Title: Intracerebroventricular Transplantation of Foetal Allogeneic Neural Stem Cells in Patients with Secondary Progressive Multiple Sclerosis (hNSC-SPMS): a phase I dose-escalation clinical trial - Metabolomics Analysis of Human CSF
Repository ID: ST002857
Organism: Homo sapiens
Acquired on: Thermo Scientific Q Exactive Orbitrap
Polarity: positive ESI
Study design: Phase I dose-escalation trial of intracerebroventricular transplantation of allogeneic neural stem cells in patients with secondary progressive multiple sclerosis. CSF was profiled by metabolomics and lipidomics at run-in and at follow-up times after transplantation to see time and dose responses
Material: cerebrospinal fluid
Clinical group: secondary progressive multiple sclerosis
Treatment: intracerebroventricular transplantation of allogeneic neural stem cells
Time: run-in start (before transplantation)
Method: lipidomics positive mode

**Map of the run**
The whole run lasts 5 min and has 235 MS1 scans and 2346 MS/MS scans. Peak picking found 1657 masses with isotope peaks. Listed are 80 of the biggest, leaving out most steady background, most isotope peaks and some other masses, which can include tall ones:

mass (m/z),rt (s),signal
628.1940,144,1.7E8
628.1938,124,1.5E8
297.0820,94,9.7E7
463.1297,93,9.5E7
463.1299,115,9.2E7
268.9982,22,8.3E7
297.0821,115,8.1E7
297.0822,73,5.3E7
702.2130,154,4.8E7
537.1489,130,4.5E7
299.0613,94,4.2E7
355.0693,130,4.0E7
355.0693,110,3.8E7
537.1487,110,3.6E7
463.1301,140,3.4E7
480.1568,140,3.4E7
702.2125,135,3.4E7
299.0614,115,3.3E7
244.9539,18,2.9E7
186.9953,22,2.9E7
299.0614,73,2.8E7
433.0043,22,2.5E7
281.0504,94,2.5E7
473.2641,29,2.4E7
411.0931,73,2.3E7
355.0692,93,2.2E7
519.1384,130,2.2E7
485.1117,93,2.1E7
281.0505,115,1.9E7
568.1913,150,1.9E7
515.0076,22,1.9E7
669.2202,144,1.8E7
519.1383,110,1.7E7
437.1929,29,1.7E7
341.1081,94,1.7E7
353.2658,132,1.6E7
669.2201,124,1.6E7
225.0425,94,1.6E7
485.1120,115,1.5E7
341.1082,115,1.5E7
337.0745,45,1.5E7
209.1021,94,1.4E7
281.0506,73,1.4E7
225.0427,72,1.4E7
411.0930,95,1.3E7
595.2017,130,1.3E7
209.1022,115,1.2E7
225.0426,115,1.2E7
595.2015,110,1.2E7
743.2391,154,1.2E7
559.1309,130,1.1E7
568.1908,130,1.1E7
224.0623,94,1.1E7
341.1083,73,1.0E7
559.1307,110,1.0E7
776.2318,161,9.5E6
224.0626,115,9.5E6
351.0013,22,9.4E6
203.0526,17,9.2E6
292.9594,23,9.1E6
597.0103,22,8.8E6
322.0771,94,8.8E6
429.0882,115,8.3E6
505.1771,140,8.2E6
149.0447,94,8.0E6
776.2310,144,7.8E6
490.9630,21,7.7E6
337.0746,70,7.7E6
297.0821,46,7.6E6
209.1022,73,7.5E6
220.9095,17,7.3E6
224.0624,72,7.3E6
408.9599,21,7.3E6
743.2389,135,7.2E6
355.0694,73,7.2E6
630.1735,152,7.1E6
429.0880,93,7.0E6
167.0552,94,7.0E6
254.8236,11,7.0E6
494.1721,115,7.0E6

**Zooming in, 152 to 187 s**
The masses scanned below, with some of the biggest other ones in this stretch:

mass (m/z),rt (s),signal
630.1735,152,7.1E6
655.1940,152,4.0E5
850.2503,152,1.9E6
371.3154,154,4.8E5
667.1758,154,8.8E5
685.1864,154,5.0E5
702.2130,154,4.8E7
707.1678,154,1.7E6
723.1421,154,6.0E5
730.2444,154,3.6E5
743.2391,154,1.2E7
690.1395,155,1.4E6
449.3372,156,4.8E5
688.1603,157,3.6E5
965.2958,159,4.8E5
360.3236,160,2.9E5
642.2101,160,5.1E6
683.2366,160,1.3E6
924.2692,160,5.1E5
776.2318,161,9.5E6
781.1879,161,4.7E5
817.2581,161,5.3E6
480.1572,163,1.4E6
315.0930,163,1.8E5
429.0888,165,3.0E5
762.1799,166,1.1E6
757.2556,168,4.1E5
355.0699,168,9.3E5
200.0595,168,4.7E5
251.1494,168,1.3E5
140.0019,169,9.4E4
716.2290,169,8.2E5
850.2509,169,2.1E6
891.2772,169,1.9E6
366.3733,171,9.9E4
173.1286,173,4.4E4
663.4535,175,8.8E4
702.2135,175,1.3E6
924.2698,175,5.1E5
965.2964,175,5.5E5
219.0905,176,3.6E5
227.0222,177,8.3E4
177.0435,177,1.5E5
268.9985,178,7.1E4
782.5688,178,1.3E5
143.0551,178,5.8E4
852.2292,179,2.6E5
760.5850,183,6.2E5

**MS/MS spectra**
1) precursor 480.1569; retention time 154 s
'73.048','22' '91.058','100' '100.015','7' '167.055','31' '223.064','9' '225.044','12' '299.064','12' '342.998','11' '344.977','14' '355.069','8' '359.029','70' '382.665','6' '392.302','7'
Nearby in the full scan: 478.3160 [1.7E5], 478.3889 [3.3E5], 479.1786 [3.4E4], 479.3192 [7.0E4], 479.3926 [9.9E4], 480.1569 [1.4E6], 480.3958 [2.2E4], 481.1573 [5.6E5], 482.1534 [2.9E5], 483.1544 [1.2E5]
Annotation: Reads as siloxane background ion. Estimated probability 0.95.

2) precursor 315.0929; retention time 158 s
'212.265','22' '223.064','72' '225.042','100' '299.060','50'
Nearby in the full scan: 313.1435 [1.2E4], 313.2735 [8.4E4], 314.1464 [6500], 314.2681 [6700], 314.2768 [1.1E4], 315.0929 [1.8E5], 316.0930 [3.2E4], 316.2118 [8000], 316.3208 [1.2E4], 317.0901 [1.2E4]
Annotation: Reads as siloxane background ion. Estimated probability 0.95.

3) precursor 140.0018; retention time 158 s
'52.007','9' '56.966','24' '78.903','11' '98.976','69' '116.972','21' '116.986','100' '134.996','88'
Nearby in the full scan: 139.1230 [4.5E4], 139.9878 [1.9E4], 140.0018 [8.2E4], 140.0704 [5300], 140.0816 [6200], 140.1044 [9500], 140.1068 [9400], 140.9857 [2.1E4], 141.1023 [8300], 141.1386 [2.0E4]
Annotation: Reads as inorganic or metal-containing ion. Estimated probability 0.80.

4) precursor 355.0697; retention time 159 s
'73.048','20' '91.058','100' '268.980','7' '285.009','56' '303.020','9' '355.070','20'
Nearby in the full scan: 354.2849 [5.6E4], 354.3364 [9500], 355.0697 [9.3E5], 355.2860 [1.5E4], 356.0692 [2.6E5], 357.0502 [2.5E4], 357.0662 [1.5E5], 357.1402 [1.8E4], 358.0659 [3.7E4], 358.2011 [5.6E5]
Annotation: Reads as siloxane background ion. Estimated probability 0.95.

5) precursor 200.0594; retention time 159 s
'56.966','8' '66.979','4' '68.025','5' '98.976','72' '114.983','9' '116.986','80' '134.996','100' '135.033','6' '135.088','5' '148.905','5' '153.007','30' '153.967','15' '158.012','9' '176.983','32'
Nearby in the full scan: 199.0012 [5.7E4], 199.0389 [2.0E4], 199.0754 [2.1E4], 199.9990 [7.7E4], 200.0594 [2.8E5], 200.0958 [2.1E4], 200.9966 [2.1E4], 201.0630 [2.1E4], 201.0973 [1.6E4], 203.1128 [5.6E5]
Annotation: Likely calcium adduct ion: CaC8H13N2Na+. Estimated probability 0.68.

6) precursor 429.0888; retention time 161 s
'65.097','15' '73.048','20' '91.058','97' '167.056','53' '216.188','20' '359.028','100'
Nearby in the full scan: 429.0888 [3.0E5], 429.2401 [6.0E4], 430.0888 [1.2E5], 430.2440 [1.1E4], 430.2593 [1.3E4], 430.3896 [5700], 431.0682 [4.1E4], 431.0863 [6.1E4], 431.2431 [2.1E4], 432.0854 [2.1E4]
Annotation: Reads as siloxane background ion. Estimated probability 0.95.

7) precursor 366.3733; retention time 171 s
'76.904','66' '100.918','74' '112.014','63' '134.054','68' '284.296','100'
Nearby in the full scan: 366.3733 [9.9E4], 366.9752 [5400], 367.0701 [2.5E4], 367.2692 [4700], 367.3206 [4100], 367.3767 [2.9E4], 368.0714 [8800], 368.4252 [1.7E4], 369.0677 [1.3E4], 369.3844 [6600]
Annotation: Ion formula probably C24H48NO+. Much of the strong signal is not assigned to this ion.

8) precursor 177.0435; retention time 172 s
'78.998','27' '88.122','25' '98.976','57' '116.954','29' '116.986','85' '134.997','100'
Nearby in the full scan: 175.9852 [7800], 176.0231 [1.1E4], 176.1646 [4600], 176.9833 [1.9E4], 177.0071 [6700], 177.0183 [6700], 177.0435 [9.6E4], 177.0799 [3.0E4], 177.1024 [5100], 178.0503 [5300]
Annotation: Likely calcium adduct ion: CaC5H13O4+. Estimated probability 0.96.

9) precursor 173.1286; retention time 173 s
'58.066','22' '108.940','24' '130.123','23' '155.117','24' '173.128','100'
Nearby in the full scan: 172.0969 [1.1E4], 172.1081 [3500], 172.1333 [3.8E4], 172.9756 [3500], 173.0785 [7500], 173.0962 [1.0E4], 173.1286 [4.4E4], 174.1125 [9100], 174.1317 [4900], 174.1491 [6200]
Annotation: Ion formula probably C8H17N2O2+.

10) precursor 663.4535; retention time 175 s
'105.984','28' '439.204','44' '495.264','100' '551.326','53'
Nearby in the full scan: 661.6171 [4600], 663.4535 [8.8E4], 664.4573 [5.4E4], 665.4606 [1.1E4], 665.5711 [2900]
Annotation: Likely Tris(2,4-di-tert-butylphenyl)phosphate, CC(C)(C)c1ccc(OP(=O)(Oc2ccc(C(C)(C)C)cc2C(C)(C)C)Oc2ccc(C(C)(C)C)cc2C(C)(C)C)c(C(C)(C)C)c1 (C42H63O4P, [M+H]+). Estimated probability 0.81.
Fragment ions:
  439.204 C26H32O4P+
  495.264 C30H40O4P+
Structure candidates for C42H63O4P [M+H]+, most likely first:
  Tris(2,4-di-tert-butylphenyl)phosphate, CC(C)(C)c1ccc(OP(=O)(Oc2ccc(C(C)(C)C)cc2C(C)(C)C)Oc2ccc(C(C)(C)C)cc2C(C)(C)C)c(C(C)(C)C)c1 81%
  not listed 19%

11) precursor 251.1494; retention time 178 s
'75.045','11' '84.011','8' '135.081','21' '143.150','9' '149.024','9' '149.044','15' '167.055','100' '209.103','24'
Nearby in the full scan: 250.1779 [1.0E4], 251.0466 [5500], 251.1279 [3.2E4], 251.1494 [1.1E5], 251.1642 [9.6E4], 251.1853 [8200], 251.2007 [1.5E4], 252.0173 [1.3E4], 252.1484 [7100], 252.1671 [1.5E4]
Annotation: No confident formula. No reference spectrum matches. The spectrum may be mixed.

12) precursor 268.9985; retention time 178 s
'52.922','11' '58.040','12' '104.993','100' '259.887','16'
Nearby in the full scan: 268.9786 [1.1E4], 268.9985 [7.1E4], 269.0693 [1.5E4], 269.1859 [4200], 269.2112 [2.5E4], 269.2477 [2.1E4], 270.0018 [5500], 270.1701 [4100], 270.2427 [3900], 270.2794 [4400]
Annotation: Likely salt cluster ion: C6H9O6Na4+. This scan alone may not settle the call. Estimated probability 0.95. The spectrum may be mixed.

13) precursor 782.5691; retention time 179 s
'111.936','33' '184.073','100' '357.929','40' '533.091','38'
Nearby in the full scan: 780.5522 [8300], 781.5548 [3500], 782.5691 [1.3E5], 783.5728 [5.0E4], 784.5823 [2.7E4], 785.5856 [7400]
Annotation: Ion C44H81NO8P+, likely [M+H]+ of C44H80NO8P; structure open. Much of the strong signal is not assigned to this ion.

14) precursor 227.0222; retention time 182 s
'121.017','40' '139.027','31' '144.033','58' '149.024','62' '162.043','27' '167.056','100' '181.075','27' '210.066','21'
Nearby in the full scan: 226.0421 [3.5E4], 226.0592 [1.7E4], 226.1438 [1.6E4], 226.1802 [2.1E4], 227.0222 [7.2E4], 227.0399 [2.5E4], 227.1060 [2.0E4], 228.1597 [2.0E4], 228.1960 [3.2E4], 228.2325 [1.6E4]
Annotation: Reads as siloxane background ion. Estimated probability 0.95. The spectrum may be mixed.

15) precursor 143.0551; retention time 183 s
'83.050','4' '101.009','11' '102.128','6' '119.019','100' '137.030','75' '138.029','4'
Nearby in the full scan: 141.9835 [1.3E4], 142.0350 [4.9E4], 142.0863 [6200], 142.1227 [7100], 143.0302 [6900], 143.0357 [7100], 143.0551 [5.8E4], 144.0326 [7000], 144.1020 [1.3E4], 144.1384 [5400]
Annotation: Likely magnesium adduct ion: MgC5H11O3+. Estimated probability 0.75.

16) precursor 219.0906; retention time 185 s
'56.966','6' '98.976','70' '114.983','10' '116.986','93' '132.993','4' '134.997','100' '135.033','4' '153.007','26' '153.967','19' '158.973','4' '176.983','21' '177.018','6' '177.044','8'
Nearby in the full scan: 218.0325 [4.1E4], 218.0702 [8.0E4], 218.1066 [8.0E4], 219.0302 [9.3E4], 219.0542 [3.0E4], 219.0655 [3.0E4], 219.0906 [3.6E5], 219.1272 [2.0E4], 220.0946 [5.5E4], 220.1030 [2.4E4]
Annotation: Likely calcium adduct ion: CaC8H19O4+. Estimated probability 0.91.

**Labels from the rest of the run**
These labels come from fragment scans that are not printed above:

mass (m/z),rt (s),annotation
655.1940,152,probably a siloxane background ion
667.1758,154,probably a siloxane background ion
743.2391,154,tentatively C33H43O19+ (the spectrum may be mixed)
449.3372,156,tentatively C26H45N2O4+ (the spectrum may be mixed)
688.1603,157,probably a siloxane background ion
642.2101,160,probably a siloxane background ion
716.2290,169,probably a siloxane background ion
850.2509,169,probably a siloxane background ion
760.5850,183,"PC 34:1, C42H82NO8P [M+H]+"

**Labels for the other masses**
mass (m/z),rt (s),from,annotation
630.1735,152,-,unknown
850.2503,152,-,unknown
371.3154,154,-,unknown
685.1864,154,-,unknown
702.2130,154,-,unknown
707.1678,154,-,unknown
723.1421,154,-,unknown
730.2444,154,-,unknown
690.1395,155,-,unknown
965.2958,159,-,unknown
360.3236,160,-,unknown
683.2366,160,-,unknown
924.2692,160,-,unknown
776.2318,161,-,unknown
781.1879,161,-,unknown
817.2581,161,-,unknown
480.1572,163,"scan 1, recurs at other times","probably a siloxane background ion (perhaps background, or a peak's tail)"
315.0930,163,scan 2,probably a siloxane background ion
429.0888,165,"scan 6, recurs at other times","probably a siloxane background ion (perhaps background, or a peak's tail)"
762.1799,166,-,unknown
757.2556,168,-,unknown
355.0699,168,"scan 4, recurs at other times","probably a siloxane background ion (perhaps background, or a peak's tail)"
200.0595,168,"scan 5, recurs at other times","probably a calcium adduct ion (perhaps background, or a peak's tail)"
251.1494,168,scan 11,unknown
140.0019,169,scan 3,probably an inorganic or metal-containing ion
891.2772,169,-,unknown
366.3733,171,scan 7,tentatively C24H48NO+ (the spectrum may be mixed)
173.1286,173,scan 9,tentatively C8H17N2O2+
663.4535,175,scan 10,"likely Tris(2,4-di-tert-butylphenyl)phosphate, C42H63O4P [M+H]+, usually a lab contaminant"
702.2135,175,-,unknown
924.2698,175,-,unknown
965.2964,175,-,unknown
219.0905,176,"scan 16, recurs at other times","probably a calcium adduct ion (perhaps background, or a peak's tail)"
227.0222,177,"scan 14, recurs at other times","probably a siloxane background ion (perhaps background, or a peak's tail)"
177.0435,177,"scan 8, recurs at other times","probably a calcium adduct ion (perhaps background, or a peak's tail)"
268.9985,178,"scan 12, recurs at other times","probably a salt cluster ion (perhaps background, or a peak's tail)"
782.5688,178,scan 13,probably C44H80NO8P [M+H]+ (the spectrum may be mixed)
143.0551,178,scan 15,probably a magnesium adduct ion
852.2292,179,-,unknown